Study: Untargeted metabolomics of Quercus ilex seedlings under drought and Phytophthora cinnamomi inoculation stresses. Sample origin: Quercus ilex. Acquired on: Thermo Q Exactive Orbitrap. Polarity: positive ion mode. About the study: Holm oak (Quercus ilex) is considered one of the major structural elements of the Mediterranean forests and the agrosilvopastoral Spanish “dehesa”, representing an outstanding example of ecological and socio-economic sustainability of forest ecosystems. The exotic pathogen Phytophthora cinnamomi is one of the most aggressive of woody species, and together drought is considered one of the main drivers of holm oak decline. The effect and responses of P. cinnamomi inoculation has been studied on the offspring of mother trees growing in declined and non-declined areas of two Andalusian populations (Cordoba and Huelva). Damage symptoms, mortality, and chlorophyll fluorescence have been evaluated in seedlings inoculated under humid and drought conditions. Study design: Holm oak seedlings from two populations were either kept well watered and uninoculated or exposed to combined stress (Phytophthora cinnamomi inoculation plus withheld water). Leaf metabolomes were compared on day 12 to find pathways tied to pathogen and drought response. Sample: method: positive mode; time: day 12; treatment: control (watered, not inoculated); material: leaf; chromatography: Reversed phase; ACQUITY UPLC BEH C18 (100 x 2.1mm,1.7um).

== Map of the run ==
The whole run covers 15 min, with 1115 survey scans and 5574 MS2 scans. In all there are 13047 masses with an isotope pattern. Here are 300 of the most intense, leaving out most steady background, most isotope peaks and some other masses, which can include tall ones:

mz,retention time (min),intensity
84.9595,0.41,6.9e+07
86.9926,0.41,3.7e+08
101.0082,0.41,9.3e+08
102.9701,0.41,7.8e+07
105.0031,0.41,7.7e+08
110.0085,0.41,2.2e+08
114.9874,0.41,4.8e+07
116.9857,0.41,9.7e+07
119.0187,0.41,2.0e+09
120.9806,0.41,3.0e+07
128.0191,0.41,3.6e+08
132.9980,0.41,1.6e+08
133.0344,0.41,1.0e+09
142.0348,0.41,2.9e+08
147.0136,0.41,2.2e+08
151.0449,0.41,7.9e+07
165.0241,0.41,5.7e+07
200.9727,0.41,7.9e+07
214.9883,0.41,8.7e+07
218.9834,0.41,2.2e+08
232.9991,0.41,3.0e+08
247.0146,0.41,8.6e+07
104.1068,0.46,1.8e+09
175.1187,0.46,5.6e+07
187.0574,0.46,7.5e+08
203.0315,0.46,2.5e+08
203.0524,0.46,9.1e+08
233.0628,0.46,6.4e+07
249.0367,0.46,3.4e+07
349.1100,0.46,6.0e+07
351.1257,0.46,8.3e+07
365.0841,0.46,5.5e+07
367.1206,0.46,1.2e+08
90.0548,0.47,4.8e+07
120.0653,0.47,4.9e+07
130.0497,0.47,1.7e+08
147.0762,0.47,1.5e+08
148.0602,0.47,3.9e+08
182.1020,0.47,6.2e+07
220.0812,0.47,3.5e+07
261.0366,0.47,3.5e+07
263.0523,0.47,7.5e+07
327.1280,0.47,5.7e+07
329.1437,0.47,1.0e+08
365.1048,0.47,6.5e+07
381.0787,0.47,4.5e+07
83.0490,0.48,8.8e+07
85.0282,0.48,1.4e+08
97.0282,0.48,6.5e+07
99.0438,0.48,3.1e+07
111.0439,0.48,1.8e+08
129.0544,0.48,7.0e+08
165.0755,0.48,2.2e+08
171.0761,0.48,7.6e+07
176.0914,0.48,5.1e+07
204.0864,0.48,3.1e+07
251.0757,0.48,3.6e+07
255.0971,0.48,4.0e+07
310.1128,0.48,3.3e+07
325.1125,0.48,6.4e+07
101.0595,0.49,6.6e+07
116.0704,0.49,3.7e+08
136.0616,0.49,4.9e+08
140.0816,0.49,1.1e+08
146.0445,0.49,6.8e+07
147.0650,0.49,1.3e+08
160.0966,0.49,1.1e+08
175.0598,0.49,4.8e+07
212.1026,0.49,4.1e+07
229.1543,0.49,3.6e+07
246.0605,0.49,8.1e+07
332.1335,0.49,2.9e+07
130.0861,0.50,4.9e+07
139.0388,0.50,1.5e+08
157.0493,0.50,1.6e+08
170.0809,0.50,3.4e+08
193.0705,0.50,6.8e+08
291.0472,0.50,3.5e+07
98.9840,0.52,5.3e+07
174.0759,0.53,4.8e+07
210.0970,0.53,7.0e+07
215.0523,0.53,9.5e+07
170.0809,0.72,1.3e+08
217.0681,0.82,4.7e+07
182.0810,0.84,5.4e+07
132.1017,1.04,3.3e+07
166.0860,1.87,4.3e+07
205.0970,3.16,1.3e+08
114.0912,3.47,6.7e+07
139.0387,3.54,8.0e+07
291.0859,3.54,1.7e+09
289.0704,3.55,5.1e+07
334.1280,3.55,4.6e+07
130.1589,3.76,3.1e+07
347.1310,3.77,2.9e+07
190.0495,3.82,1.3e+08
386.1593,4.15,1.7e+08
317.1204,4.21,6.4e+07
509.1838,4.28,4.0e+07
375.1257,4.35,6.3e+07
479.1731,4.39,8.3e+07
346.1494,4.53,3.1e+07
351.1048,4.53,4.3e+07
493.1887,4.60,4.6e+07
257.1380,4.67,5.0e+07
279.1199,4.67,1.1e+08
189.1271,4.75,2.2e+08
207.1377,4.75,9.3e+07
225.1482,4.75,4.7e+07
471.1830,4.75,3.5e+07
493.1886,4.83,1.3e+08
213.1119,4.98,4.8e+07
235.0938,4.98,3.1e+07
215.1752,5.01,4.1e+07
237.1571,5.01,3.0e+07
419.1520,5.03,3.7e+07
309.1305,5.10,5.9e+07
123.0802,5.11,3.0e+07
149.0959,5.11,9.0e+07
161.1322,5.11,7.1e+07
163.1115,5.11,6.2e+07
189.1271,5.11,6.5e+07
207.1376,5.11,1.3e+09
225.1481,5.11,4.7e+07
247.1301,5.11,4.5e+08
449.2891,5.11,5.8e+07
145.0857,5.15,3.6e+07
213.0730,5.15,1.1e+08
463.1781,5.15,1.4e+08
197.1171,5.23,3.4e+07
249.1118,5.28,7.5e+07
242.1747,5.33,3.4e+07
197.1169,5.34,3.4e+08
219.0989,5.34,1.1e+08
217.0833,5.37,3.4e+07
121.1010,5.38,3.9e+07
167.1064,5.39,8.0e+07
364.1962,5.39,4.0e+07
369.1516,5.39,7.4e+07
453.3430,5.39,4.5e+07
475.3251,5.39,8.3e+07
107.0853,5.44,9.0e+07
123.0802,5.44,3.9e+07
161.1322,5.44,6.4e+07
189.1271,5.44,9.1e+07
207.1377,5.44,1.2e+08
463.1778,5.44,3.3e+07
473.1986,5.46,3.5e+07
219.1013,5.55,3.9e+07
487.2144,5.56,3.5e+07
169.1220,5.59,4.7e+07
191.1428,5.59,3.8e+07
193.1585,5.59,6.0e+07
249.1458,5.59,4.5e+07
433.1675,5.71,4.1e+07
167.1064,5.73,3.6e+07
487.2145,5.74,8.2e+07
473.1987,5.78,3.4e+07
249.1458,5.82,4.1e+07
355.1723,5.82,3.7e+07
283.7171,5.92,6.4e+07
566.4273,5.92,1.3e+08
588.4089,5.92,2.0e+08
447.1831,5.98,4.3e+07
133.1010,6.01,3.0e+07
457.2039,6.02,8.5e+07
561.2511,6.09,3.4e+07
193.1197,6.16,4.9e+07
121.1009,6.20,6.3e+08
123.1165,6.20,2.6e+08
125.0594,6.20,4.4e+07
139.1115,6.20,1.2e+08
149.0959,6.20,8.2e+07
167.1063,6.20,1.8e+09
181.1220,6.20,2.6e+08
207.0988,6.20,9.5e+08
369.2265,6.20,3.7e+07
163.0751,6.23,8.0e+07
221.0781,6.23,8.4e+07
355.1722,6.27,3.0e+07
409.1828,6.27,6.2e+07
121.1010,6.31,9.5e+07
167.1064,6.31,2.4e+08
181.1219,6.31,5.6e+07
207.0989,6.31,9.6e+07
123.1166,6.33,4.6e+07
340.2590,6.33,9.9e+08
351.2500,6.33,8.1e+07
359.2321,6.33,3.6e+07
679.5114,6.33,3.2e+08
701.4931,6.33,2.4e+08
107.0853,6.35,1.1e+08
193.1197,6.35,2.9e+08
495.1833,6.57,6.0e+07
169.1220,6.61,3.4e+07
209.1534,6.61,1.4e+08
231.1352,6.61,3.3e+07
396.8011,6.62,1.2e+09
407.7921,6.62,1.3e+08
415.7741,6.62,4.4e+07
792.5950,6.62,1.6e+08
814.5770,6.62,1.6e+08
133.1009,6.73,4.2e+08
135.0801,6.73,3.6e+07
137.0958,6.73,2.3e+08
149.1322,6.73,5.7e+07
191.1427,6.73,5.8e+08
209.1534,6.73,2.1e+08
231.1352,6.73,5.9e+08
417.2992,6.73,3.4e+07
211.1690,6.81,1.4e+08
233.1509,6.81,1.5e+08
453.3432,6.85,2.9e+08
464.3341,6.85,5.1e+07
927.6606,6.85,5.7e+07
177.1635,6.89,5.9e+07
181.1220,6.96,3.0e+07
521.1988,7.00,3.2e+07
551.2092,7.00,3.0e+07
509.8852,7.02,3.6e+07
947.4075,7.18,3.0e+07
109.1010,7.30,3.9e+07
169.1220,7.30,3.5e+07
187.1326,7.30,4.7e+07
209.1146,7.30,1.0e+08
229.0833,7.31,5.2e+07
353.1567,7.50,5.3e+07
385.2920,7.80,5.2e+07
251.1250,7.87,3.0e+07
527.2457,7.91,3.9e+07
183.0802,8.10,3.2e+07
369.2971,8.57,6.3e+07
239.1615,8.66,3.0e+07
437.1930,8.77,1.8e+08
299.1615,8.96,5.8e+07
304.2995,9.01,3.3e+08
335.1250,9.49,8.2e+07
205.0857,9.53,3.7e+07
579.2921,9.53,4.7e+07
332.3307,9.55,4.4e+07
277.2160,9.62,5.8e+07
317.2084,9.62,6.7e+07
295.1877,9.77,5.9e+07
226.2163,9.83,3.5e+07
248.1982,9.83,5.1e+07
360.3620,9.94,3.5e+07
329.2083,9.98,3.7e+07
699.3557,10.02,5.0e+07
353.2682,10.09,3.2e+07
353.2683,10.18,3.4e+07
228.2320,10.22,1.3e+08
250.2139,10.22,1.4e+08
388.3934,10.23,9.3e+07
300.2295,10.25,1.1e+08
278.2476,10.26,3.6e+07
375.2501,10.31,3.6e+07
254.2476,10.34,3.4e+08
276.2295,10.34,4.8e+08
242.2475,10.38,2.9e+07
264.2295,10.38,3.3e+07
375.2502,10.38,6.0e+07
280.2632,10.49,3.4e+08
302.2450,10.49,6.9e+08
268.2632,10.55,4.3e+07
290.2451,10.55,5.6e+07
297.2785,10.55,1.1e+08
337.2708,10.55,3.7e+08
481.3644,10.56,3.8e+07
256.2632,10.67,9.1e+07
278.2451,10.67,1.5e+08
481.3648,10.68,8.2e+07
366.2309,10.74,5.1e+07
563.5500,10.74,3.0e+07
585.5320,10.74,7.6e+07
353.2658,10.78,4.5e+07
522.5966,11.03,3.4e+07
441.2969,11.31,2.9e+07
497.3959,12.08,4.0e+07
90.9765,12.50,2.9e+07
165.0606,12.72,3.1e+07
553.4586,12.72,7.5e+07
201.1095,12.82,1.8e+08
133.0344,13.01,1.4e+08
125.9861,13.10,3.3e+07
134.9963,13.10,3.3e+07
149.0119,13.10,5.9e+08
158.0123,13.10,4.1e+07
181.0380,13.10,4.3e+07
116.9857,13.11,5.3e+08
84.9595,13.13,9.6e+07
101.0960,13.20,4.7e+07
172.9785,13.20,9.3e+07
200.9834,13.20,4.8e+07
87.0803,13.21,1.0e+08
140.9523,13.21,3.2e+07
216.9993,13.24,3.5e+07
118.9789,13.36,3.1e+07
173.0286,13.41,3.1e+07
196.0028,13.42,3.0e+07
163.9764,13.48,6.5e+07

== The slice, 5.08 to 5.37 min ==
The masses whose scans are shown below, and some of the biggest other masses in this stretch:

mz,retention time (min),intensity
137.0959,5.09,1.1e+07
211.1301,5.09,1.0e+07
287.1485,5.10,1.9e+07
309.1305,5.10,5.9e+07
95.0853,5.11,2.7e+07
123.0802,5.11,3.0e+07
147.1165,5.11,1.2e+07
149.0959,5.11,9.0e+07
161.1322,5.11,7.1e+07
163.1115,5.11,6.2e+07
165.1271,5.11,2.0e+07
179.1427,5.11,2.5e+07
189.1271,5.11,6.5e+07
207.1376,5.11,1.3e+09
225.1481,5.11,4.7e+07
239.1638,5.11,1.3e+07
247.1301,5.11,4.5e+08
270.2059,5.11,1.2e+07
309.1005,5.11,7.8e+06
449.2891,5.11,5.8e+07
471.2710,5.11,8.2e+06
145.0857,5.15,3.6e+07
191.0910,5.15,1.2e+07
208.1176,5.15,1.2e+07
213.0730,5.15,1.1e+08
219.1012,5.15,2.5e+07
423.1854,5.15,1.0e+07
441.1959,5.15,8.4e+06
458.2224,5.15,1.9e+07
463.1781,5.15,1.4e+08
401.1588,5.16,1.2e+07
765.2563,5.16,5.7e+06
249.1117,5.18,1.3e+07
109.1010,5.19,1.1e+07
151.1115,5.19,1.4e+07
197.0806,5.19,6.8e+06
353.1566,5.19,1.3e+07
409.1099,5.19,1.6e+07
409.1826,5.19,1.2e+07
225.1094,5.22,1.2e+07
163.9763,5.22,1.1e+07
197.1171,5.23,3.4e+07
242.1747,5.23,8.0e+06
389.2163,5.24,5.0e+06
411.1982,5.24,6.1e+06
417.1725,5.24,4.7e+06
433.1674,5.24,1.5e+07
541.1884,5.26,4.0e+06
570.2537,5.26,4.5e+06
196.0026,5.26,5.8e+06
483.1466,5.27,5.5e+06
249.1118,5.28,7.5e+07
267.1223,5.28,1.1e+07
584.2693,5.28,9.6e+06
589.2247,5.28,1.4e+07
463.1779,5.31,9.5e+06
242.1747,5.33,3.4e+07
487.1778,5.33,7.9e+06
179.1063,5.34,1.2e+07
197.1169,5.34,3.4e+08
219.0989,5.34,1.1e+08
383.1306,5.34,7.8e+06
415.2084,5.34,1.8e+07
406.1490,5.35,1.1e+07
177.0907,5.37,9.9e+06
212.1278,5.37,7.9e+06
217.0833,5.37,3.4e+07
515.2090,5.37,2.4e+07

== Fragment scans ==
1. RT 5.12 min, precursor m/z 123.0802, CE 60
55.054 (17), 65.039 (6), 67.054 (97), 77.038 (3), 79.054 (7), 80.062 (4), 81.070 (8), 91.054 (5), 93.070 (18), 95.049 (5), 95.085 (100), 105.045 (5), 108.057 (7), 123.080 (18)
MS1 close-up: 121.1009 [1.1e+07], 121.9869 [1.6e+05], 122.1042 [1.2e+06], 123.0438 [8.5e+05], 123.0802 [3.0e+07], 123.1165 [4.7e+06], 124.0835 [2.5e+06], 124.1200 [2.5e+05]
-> Ion formula C8H11O+; adduct and structure open. Estimated probability 1.00.
Peak formulas, by exact mass:
55.054: C4H7+
65.039: C5H5+
67.054: C5H7+
79.054: C6H7+
81.070: C6H9+
91.054: C7H7+
93.070: C7H9+
95.049: C6H7O+
95.085: C7H11+
123.080: C8H11O+ precursor

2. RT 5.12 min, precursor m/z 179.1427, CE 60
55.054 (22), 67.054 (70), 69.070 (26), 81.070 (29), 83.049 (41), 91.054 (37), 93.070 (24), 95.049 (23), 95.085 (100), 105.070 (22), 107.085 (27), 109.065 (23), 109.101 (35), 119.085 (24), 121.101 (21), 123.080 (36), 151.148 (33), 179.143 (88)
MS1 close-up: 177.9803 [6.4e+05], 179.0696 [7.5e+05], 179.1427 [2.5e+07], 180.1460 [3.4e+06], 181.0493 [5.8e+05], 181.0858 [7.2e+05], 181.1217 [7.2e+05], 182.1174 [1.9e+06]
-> Ion formula C12H19O+; adduct and structure open. Estimated probability 1.00.
Peak formulas, by exact mass:
55.054: C4H7+
67.054: C5H7+
69.070: C5H9+
81.070: C6H9+
83.049: C5H7O+
91.054: C7H7+
93.070: C7H9+
95.049: C6H7O+
95.085: C7H11+
105.070: C8H9+
107.085: C8H11+
109.065: C7H9O+
109.101: C8H13+
119.085: C9H11+
121.101: C9H13+
123.080: C8H11O+
151.148: C11H19+
179.143: C12H19O+ precursor

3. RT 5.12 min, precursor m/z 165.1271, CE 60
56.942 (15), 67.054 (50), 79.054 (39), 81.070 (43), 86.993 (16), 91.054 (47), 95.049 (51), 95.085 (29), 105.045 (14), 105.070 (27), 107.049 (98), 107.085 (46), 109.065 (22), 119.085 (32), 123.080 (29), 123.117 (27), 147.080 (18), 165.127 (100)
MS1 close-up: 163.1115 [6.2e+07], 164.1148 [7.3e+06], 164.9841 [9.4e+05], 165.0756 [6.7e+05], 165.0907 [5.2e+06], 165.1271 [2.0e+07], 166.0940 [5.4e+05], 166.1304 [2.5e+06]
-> Ion formula C11H17O+; adduct and structure open. Estimated probability 1.00.
Peak formulas, by exact mass:
67.054: C5H7+
79.054: C6H7+
81.070: C6H9+
91.054: C7H7+
95.049: C6H7O+
95.085: C7H11+
105.070: C8H9+
107.049: C7H7O+
107.085: C8H11+
109.065: C7H9O+
119.085: C9H11+
123.080: C8H11O+
123.117: C9H15+
165.127: C11H17O+ precursor

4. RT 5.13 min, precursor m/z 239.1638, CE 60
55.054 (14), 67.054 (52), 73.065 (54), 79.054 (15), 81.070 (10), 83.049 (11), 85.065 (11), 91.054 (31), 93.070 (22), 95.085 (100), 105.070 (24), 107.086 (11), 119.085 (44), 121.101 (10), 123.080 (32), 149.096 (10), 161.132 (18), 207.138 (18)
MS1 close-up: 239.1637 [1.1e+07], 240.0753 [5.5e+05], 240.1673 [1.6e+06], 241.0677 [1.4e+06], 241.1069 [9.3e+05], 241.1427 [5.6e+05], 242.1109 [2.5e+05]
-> Ion formula C14H23O3+; adduct and structure open. Estimated probability 1.00.
Peak formulas, by exact mass:
55.054: C4H7+
67.054: C5H7+
73.065: C4H9O+
79.054: C6H7+
81.070: C6H9+
83.049: C5H7O+
85.065: C5H9O+
91.054: C7H7+
93.070: C7H9+
95.085: C7H11+
105.070: C8H9+
107.086: C8H11+
119.085: C9H11+
121.101: C9H13+
123.080: C8H11O+
149.096: C10H13O+
161.132: C12H17+
207.138: C13H19O2+

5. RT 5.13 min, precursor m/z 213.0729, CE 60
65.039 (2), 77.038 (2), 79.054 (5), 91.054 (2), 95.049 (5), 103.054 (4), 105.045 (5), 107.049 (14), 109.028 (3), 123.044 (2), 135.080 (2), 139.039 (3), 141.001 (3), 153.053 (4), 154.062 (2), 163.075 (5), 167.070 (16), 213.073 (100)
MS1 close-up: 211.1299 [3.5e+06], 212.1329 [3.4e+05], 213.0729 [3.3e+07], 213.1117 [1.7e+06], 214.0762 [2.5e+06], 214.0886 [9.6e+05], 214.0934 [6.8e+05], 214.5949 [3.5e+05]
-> Likely formula C8H14O5 ([M+Na]+, ion C8H14NaO5+). Another ion of the same compound would help confirm this. Estimated probability 0.92.
Peak formulas, by exact mass:
65.039: C5H5+
77.038: C6H5+
79.054: C6H7+
91.054: C7H7+
95.049: C6H7O+
103.054: C8H7+
107.049: C7H7O+
109.028: C6H5O2+
123.044: C7H7O2+
139.039: C7H7O3+
153.053: C6H10NaO3+
154.062: C8H10O3+•
213.073: C8H14NaO5+ precursor

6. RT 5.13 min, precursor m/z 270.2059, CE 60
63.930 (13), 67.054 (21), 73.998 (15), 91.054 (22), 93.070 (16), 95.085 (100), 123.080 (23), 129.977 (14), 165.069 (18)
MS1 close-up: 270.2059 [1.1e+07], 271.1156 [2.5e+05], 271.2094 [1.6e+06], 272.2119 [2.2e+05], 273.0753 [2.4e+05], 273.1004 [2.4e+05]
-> Ion formula C15H28NO3+; adduct and structure open. Estimated probability 0.95.
Peak formulas, by exact mass:
67.054: C5H7+
91.054: C7H7+
93.070: C7H9+
95.085: C7H11+
123.080: C8H11O+

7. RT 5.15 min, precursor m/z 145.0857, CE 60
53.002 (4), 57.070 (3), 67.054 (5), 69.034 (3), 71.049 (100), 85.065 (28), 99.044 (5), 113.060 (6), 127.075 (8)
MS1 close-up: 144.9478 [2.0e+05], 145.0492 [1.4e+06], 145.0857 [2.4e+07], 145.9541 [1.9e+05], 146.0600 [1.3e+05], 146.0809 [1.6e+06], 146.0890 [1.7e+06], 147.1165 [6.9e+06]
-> Ion formula C7H13O3+; adduct and structure open. Estimated probability 1.00.
Peak formulas, by exact mass:
67.054: C5H7+
71.049: C4H7O+
85.065: C5H9O+
99.044: C5H7O2+
113.060: C6H9O2+
127.075: C7H11O2+

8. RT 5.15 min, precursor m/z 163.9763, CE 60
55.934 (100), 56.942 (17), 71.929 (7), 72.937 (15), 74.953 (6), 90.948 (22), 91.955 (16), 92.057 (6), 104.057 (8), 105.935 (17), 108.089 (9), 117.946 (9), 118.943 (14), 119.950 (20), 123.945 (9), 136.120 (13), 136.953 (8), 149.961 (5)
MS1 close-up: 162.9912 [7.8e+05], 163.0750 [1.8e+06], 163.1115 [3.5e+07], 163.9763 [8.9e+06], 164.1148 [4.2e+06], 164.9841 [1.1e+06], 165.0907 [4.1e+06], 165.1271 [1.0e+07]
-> Reads as inorganic or metal-containing ion. Estimated probability 0.80.

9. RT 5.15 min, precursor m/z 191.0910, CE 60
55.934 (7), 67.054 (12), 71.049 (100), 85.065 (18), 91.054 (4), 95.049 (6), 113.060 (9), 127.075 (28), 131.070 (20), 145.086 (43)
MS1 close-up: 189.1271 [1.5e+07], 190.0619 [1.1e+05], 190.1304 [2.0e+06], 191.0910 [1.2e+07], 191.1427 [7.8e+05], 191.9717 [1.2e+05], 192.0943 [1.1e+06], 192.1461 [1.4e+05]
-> Appears at about the same time as scan 5, and the two masses fit one molecule, C8H14O5, as [M+Na]+ there and [M+H]+ here. The ion is then C8H15O5+.
Peak formulas, by exact mass:
67.054: C5H7+
71.049: C4H7O+
85.065: C5H9O+
91.054: C7H7+
95.049: C6H7O+
113.060: C6H9O2+
127.075: C7H11O2+
131.070: C6H11O3+
145.086: C7H13O3+
Structure candidates for C8H14O5 [M+H]+, most likely first:
3-hydroxy-3-methoxycarbonyl-4-methylpentanoic acid, COC(=O)C(O)(CC(=O)O)C(C)C, p=0.21
COC(=O)CC(O)(C(=O)O)C(C)C (in silico), p=0.03
none of these, p=0.76

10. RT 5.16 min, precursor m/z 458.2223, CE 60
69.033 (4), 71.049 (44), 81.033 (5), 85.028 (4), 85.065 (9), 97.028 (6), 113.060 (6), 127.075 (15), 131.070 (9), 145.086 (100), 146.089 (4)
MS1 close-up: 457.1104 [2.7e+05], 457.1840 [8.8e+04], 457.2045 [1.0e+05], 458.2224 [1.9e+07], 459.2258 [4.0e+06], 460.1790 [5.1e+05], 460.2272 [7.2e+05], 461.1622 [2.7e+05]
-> Likely formula C18H32O12 ([M+NH4]+, ion C18H36NO12+). Estimated probability 0.86.
Peak formulas, by exact mass:
69.033: C4H5O+
71.049: C4H7O+
81.033: C5H5O+
85.065: C5H9O+
97.028: C5H5O2+
113.060: C6H9O2+
127.075: C7H11O2+
131.070: C6H11O3+
145.086: C7H13O3+

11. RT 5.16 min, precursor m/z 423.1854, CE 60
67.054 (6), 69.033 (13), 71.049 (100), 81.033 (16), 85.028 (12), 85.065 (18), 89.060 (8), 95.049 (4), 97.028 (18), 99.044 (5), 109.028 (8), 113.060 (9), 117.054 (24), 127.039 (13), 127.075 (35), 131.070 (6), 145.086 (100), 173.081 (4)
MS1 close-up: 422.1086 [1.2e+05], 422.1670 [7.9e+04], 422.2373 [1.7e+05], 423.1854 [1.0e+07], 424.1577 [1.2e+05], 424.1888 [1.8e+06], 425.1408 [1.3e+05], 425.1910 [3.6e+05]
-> Appears at about the same time as scan 10, and the two masses fit one molecule, C18H32O12, as [M+NH4]+ there and [M+H-H2O]+ here. The ion is then C18H31O11+.
Peak formulas, by exact mass:
67.054: C5H7+
69.033: C4H5O+
71.049: C4H7O+
81.033: C5H5O+
85.028: C4H5O2+
85.065: C5H9O+
89.060: C4H9O2+
95.049: C6H7O+
97.028: C5H5O2+
99.044: C5H7O2+
109.028: C6H5O2+
113.060: C6H9O2+
117.054: C5H9O3+
127.039: C6H7O3+
127.075: C7H11O2+
131.070: C6H11O3+
145.086: C7H13O3+

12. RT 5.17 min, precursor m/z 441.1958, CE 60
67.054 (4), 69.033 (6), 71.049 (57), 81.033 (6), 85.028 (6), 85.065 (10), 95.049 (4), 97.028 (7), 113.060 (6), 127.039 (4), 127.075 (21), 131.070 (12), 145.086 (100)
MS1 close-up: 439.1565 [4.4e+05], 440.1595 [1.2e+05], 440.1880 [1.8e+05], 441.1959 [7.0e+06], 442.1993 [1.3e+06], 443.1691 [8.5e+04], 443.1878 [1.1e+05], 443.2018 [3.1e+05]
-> Comes out with scan 10, and together they fit one molecule, C18H32O12, as [M+NH4]+ there and [M+H]+ here. The ion is then C18H33O12+.
Peak formulas, by exact mass:
69.033: C4H5O+
71.049: C4H7O+
81.033: C5H5O+
85.028: C4H5O2+
85.065: C5H9O+
95.049: C6H7O+
97.028: C5H5O2+
113.060: C6H9O2+
127.039: C6H7O3+
127.075: C7H11O2+
131.070: C6H11O3+
145.086: C7H13O3+

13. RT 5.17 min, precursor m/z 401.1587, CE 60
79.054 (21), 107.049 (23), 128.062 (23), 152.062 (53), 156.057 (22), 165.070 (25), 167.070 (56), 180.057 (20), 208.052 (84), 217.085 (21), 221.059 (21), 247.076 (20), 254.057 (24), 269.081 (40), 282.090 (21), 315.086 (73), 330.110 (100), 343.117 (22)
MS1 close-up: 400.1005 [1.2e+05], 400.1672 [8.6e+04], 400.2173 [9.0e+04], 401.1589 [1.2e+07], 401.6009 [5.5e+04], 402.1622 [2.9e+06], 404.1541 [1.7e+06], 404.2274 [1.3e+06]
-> Likely syringaresinol, COc1cc(C2OCC3C(c4cc(OC)c(O)c(OC)c4)OCC23)cc(OC)c1O or a close isomer (C22H26O8, [M+H-H2O]+). Estimated probability 0.72.
Peak formulas, by exact mass:
79.054: C6H7+
107.049: C7H7O+
128.062: C10H8+•
152.062: C12H8+•
156.057: C11H8O+•
165.070: C13H9+
167.070: C9H11O3+
180.057: C13H8O+•
208.052: C14H8O2+•
217.085: C13H13O3+
221.059: C15H9O2+
254.057: C15H10O4+•
269.081: C16H13O4+
315.086: C17H15O6+
330.110: C18H18O6+•
343.117: C19H19O6+
Structure candidates, most likely first:
syringaresinol, COc1cc(C2OCC3C(c4cc(OC)c(O)c(OC)c4)OCC23)cc(OC)c1O as [M+H-H2O]+, p=0.29
COc1cc(-c2oc(-c3cc(OC)c(O)c(OC)c3)c(C)c2C)cc(OC)c1O as [M+H]+, p=0.04
none of these, p=0.67

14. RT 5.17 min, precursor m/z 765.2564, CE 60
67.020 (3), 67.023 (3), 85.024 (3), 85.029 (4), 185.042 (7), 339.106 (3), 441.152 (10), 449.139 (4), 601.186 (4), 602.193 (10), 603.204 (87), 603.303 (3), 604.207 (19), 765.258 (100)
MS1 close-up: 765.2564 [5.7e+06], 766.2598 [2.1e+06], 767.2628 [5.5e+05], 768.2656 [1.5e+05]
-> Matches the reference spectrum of Eleutheroside E. Formula C34H46O18, ion [M+Na]+, structure COc1cc(C2OCC3C(c4cc(OC)c(OC5OC(CO)C(O)C(O)C5O)c(OC)c4)OCC23)cc(OC)c1OC1OC(CO)C(O)C(O)C1O. Stereochemistry is not determined.
Peak formulas, by exact mass:
185.042: C6H10NaO5+
441.152: C22H26NaO8+
603.204: C28H36NaO13+
765.258: C34H46NaO18+ precursor

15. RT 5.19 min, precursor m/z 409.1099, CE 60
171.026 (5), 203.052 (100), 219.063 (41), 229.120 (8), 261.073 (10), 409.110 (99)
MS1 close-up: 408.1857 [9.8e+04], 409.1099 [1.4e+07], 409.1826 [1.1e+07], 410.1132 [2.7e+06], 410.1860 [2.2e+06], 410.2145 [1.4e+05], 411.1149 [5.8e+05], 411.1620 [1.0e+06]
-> Likely formula C17H22O10 ([M+Na]+, ion C17H22NaO10+). Estimated probability 0.97.
Peak formulas, by exact mass:
171.026: C5H8NaO5+
203.052: C6H12NaO6+
219.063: C10H12NaO4+
229.120: C13H18NaO2+
261.073: C12H14NaO5+
409.110: C17H22NaO10+ precursor

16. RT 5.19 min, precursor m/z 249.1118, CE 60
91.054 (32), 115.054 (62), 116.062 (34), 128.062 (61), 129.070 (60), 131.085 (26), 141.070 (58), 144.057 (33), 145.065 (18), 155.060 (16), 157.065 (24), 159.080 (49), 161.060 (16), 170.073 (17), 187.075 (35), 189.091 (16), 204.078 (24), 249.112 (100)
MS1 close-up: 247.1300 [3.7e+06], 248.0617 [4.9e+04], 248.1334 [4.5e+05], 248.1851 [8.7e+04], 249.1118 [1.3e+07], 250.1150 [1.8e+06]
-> Ion formula C14H17O4+; adduct and structure open. Estimated probability 1.00.
Peak formulas, by exact mass:
91.054: C7H7+
115.054: C9H7+
116.062: C9H8+•
128.062: C10H8+•
129.070: C10H9+
131.085: C10H11+
141.070: C11H9+
144.057: C10H8O+•
145.065: C10H9O+
157.065: C11H9O+
159.080: C11H11O+
161.060: C10H9O2+
170.073: C12H10O+•
187.075: C12H11O2+
189.091: C12H13O2+
204.078: C12H12O3+•
249.112: C14H17O4+ precursor

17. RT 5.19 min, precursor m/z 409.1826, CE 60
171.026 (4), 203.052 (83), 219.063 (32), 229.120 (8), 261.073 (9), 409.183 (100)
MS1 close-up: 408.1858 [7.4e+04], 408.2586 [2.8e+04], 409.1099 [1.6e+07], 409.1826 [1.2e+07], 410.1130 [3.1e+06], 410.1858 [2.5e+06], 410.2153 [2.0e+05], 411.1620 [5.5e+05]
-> Likely formula C19H30O8 ([M+Na]+, ion C19H30NaO8+). Estimated probability 0.94.
Peak formulas, by exact mass:
171.026: C5H8NaO5+
203.052: C6H12NaO6+
219.063: C10H12NaO4+
229.120: C13H18NaO2+
261.073: C12H14NaO5+
409.183: C19H30NaO8+ precursor

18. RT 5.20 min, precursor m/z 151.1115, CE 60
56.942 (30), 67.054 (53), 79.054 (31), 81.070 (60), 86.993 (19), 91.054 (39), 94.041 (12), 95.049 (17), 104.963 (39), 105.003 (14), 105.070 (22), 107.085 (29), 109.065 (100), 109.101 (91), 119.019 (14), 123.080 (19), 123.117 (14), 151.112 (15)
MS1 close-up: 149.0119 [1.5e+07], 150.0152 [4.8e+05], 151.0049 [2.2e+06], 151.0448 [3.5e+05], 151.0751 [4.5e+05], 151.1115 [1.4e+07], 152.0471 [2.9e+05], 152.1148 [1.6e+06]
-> Ion formula C10H15O+; adduct and structure open. Estimated probability 1.00.
Peak formulas, by exact mass:
67.054: C5H7+
79.054: C6H7+
81.070: C6H9+
91.054: C7H7+
94.041: C6H6O+•
95.049: C6H7O+
105.070: C8H9+
107.085: C8H11+
109.065: C7H9O+
109.101: C8H13+
123.080: C8H11O+
123.117: C9H15+
151.112: C10H15O+ precursor

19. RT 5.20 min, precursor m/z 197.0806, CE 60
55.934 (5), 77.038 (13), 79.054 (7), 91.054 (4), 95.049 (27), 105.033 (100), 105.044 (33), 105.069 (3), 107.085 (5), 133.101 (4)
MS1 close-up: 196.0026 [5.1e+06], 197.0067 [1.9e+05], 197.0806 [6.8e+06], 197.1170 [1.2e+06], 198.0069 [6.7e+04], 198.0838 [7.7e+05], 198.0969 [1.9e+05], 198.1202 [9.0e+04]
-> [M+H]+ of C10H12O4; best candidate, uncertain: 2,3-dihydroxypropyl benzoate, O=C(OCC(O)CO)c1ccccc1. Estimated probability 0.54.
Peak formulas, by exact mass:
77.038: C6H5+
79.054: C6H7+
95.049: C6H7O+
105.033: C7H5O+
107.085: C8H11+
Structure candidates for C10H12O4 [M+H]+, most likely first:
2,3-dihydroxypropyl benzoate, O=C(OCC(O)CO)c1ccccc1, p=0.54
none of these, p=0.46

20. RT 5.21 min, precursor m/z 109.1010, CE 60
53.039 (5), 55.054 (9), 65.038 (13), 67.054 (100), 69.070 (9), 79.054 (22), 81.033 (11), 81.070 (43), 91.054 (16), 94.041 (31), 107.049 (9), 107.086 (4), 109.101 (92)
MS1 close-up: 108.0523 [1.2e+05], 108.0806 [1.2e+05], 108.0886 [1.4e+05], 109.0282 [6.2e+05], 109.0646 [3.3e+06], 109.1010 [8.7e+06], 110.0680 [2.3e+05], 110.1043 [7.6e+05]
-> Ion formula C8H13+; adduct and structure open. Estimated probability 1.00.
Peak formulas, by exact mass:
53.039: C4H5+
55.054: C4H7+
65.038: C5H5+
67.054: C5H7+
69.070: C5H9+
79.054: C6H7+
81.070: C6H9+
109.101: C8H13+ precursor

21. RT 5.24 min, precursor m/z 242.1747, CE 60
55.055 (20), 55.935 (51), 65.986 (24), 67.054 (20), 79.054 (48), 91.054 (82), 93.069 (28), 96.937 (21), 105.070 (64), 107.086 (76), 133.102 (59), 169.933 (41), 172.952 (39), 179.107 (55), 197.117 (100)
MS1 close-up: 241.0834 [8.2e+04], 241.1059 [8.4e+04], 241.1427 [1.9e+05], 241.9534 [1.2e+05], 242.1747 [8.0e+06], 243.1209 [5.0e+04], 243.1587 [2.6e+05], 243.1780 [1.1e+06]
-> Likely formula C13H20O3 ([M+NH4]+, ion C13H24NO3+). Estimated probability 0.87.
Peak formulas, by exact mass:
55.055: C4H7+
67.054: C5H7+
79.054: C6H7+
91.054: C7H7+
93.069: C7H9+
105.070: C8H9+
107.086: C8H11+
133.102: C10H13+
179.107: C11H15O2+
197.117: C11H17O3+

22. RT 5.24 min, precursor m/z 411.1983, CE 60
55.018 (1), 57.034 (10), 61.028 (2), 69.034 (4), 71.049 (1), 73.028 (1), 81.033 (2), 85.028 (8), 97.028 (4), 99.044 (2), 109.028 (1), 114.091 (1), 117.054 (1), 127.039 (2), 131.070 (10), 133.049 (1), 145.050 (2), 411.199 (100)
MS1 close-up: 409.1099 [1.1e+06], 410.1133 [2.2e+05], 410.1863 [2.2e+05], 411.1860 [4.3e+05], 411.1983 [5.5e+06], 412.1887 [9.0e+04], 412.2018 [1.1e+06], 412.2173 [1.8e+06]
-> Ion formula probably C19H32NaO8+. This scan alone may not settle the call. Estimated probability 0.69.
Peak formulas, by exact mass:
55.018: C3H3O+
57.034: C3H5O+
61.028: C2H5O2+
69.034: C4H5O+
71.049: C4H7O+
73.028: C3H5O2+
81.033: C5H5O+
85.028: C4H5O2+
97.028: C5H5O2+
99.044: C5H7O2+
109.028: C6H5O2+
117.054: C5H9O3+
127.039: C6H7O3+
131.070: C6H11O3+
133.049: C5H9O4+
145.050: C6H9O4+
411.199: C19H32NaO8+ precursor
Structure candidates for C19H32O8 [M+Na]+, most likely first:
Dihydroroseoside, CC(C=CC1(O)C(C)CC(=O)CC1(C)C)OC1OC(CO)C(O)C(O)C1O, p=0.08
CC(C=CC12OC(CC1(C)C)CC2(C)O)OC1OC(CO)C(O)C(O)C1O, p=0.04
5a,6a-Epoxy-7E-megastigmene-3a,9e-diol 3-glucoside, CC(O)C=CC12OC1(C)CC(OC1OC(CO)C(O)C(O)C1O)CC2(C)C, p=0.03
none of these, p=0.85

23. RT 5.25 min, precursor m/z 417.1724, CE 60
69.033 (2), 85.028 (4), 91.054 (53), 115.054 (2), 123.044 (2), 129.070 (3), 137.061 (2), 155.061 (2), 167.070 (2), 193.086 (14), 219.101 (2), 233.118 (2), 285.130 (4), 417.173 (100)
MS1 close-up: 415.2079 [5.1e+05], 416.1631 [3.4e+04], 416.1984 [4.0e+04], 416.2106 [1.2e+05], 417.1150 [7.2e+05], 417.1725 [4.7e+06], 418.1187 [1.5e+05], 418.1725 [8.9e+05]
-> Tentative formulas, best first: C23H29O5S+, score 0.59. Under C23H29O5S+: fragment formulas: 285.130 C18H21OS+, 233.118 C14H17O3+, 193.086 C11H13O3+, 129.070 C10H9+, 115.054 C9H7+, 91.054 C7H7+, 85.028 C4H5O2+, 69.033 C4H5O+.

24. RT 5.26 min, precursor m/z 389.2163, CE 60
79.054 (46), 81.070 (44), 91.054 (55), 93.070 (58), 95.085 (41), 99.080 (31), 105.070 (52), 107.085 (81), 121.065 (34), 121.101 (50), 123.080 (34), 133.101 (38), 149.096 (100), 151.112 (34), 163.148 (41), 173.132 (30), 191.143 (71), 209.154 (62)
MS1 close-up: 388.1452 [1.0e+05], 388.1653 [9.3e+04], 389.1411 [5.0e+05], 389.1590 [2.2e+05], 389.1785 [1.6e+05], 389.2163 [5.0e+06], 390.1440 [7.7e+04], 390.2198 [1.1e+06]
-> Likely formula C19H32O8 ([M+H]+, ion C19H33O8+). Estimated probability 0.96.
Peak formulas, by exact mass:
79.054: C6H7+
81.070: C6H9+
91.054: C7H7+
93.070: C7H9+
95.085: C7H11+
99.080: C6H11O+
105.070: C8H9+
107.085: C8H11+
121.065: C8H9O+
121.101: C9H13+
123.080: C8H11O+
133.101: C10H13+
149.096: C10H13O+
151.112: C10H15O+
163.148: C12H19+
173.132: C13H17+
191.143: C13H19O+
209.154: C13H21O2+

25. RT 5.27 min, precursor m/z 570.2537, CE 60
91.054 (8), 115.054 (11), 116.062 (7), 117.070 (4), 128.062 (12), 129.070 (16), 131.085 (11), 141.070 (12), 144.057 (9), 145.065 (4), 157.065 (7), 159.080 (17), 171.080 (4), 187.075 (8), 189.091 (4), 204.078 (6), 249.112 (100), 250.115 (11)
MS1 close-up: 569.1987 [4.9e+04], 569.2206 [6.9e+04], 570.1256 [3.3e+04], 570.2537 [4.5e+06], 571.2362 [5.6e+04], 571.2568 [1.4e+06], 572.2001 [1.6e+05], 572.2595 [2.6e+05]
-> Likely formula C27H36O12 ([M+NH4]+, ion C27H40NO12+). Estimated probability 0.98.
Peak formulas, by exact mass:
91.054: C7H7+
115.054: C9H7+
117.070: C9H9+
128.062: C10H8+•
129.070: C10H9+
131.085: C10H11+
141.070: C11H9+
145.065: C10H9O+
157.065: C11H9O+
159.080: C11H11O+
171.080: C12H11O+
187.075: C12H11O2+
189.091: C12H13O2+
249.112: C14H17O4+
Structure candidates for C27H36O12 [M+NH4]+, most likely first:
Lyoniside, COc1cc(C2c3c(cc(OC)c(O)c3OC)CC(CO)C2COC2OCC(O)C(O)C2O)cc(OC)c1O, p=0.23
COc1cc(C2c3c(cc(OC)c(O)c3OC)CC(COC3OCC(O)C(O)C3O)C2CO)cc(OC)c1O (in silico), p=0.06
none of these, p=0.71

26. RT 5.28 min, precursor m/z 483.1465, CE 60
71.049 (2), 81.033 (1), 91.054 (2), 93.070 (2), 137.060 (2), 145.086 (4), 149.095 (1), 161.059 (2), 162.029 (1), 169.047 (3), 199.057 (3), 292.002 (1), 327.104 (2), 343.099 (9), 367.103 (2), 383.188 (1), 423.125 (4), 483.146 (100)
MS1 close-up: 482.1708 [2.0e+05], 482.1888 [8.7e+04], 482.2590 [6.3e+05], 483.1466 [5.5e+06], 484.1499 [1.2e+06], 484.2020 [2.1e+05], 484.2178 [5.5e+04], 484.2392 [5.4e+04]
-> Likely formula C20H28O12 ([M+Na]+, ion C20H28NaO12+). Estimated probability 0.95.
Peak formulas, by exact mass:
71.049: C4H7O+
81.033: C5H5O+
91.054: C7H7+
93.070: C7H9+
137.060: C8H9O2+
145.086: C7H13O3+
149.095: C10H13O+
161.059: C10H9O2+
162.029: C7H7NaO3+•
169.047: C6H10NaO4+
199.057: C7H12NaO5+
343.099: C13H20NaO9+
367.103: C17H19O9+
423.125: C18H24NaO10+
483.146: C20H28NaO12+ precursor

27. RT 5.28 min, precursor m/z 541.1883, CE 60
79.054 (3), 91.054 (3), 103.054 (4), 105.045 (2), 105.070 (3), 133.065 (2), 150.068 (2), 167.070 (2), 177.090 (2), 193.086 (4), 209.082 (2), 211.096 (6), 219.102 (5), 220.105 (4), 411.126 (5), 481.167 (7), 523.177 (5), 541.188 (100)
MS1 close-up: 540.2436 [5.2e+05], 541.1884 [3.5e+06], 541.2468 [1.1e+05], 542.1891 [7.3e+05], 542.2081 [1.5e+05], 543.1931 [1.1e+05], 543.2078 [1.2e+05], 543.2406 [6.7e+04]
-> Precursor loses H2O to 523.177, C2H4O2 to 481.167. Small ions: 167.070 C9H11O3+, 105.070 C8H9+, 105.045 C6H5N2+, 103.054 C8H7+, 91.054 C7H7+, 79.054 C6H7+. Commonly read as 91.054 (benzyl or tropylium), though other structures fit. Tentative formulas, best first: C21H29N6O11+, score 0.14; C17H35N4NaO12P+, score 0.11.

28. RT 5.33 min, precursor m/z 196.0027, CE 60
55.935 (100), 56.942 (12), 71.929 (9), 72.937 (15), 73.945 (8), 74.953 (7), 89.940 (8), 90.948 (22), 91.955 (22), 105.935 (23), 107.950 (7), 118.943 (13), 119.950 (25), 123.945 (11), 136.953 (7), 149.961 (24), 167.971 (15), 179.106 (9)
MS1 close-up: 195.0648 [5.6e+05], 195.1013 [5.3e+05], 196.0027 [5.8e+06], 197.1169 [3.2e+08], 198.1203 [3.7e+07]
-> Reads as inorganic or metal-containing ion. Estimated probability 0.80.

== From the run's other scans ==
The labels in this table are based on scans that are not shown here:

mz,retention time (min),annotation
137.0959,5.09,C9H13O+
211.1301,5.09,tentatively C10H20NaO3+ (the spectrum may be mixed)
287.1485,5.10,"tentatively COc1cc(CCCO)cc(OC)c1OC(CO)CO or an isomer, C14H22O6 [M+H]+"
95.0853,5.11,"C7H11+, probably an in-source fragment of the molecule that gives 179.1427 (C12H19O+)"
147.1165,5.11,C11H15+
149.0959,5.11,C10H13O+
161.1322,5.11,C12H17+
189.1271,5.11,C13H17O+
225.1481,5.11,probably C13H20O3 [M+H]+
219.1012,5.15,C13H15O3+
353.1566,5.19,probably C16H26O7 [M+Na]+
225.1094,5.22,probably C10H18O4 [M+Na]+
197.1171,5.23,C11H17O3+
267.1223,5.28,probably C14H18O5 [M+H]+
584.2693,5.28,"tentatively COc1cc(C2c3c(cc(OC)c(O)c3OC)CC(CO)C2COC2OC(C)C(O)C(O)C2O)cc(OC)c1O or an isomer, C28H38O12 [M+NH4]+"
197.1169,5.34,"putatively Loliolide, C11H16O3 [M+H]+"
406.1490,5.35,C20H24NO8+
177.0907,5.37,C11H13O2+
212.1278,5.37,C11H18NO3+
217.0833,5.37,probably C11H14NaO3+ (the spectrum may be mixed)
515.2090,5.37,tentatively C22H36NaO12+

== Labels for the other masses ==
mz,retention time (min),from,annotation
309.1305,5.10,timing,probably [M+Na]+ of the molecule that gives 287.1485 (tentatively COc1cc(CCCO)cc(OC)c1OC(CO)CO or an isomer)
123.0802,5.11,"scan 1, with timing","C8H11O+, probably an in-source fragment of the molecule that gives 179.1427 (C12H19O+)"
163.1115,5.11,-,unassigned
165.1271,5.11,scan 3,C11H17O+
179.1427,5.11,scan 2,C12H19O+
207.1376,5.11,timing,probably [M+H-H2O]+ of the molecule that gives 225.1481 (C13H20O3)
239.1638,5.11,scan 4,C14H23O3+
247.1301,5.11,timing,probably [M+Na]+ of the molecule that gives 225.1481 (C13H20O3)
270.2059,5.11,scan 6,C15H28NO3+
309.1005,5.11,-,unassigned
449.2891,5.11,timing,probably [2M+H]+ of the molecule that gives 225.1481 (C13H20O3)
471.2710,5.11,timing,probably [2M+Na]+ of the molecule that gives 225.1481 (C13H20O3)
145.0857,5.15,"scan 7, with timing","C7H13O3+, probably an in-source fragment of the molecule that gives 458.2224 (C18H32O12)"
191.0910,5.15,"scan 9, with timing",probably [M+H]+ of the molecule that gives 213.0730 (C8H14O5)
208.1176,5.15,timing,probably [M+NH4]+ of the molecule that gives 213.0730 (C8H14O5)
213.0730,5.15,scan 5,probably C8H14O5 [M+Na]+
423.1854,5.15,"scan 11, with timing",probably [M+H-H2O]+ of the molecule that gives 458.2224 (C18H32O12)
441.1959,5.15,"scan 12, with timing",probably [M+H]+ of the molecule that gives 458.2224 (C18H32O12)
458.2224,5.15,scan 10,probably C18H32O12 [M+NH4]+
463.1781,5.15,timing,probably [M+Na]+ of the molecule that gives 458.2224 (C18H32O12)
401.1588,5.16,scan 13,"likely syringaresinol or an isomer, C22H26O8 [M+H-H2O]+"
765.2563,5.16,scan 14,"putatively Eleutheroside E or an isomer, C34H46O18 [M+Na]+"
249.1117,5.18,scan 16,C14H17O4+
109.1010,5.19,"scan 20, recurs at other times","C8H13+ (perhaps background, or a peak's tail)"
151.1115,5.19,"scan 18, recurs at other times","C10H15O+ (perhaps background, or a peak's tail)"
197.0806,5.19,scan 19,"tentatively 2,3-dihydroxypropyl benzoate, C10H12O4 [M+H]+"
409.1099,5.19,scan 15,probably C17H22O10 [M+Na]+
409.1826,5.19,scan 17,probably C19H30O8 [M+Na]+
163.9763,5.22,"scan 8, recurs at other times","probably an inorganic or metal-containing ion (perhaps background, or a peak's tail)"
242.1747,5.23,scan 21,probably C13H20O3 [M+NH4]+
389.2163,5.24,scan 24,probably C19H32O8 [M+H]+
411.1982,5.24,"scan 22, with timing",probably [M+Na]+ of the molecule that gives 389.2163 (C19H32O8)
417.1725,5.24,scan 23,unassigned
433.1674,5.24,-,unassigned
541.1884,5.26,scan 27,unassigned
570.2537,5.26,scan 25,probably C27H36O12 [M+NH4]+
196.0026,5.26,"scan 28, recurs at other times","probably an inorganic or metal-containing ion (perhaps background, or a peak's tail)"
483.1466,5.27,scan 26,probably C20H28O12 [M+Na]+
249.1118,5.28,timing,probably [M+H-H2O]+ of the molecule that gives 267.1223 (C14H18O5)
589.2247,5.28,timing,probably [M+Na]+ of the molecule that gives 584.2693 (C28H38O12)
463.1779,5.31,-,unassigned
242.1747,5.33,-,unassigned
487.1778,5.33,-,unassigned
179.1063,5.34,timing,probably [M+H-H2O]+ of the molecule that gives 197.1169 (putatively Loliolide)
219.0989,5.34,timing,probably [M+Na]+ of the molecule that gives 197.1169 (putatively Loliolide)
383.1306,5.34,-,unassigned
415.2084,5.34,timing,probably [2M+Na]+ of the molecule that gives 197.1169 (putatively Loliolide)

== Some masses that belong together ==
- At 5.10 min, 2 masses probably come from one molecule, tentatively COc1cc(CCCO)cc(OC)c1OC(CO)CO or an isomer (C14H22O6): 287.1485 [M+H]+ and 309.1305 [M+Na]+.
- At 5.11 min, 5 masses probably come from one molecule, C13H20O3: 225.1481 [M+H]+, 247.1301 [M+Na]+, 207.1376 [M+H-H2O]+, 449.2891 [2M+H]+ and 471.2710 [2M+Na]+.
- At 5.15 min, 3 masses probably come from one molecule, C8H14O5: 213.0730 [M+Na]+, 191.0910 [M+H]+ and 208.1176 [M+NH4]+.
- At 5.15 min, 5 masses probably come from one molecule, C18H32O12: 458.2224 [M+NH4]+, 441.1959 [M+H]+, 463.1781 [M+Na]+, 423.1854 [M+H-H2O]+ and 145.0857 fragment.
- At 5.24 min, 2 masses probably come from one molecule, C19H32O8: 389.2163 [M+H]+ and 411.1982 [M+Na]+.
- At 5.28 min, 2 masses probably come from one molecule, tentatively COc1cc(C2c3c(cc(OC)c(O)c3OC)CC(CO)C2COC2OC(C)C(O)C(O)C2O)cc(OC)c1O or an isomer (C28H38O12): 584.2693 [M+NH4]+ and 589.2247 [M+Na]+.
- At 5.28 min, 2 masses probably come from one molecule, C14H18O5: 267.1223 [M+H]+ and 249.1118 [M+H-H2O]+.
- At 5.34 min, 4 masses probably come from one molecule, putatively Loliolide (C11H16O3): 197.1169 [M+H]+, 219.0989 [M+Na]+, 179.1063 [M+H-H2O]+ and 415.2084 [2M+Na]+.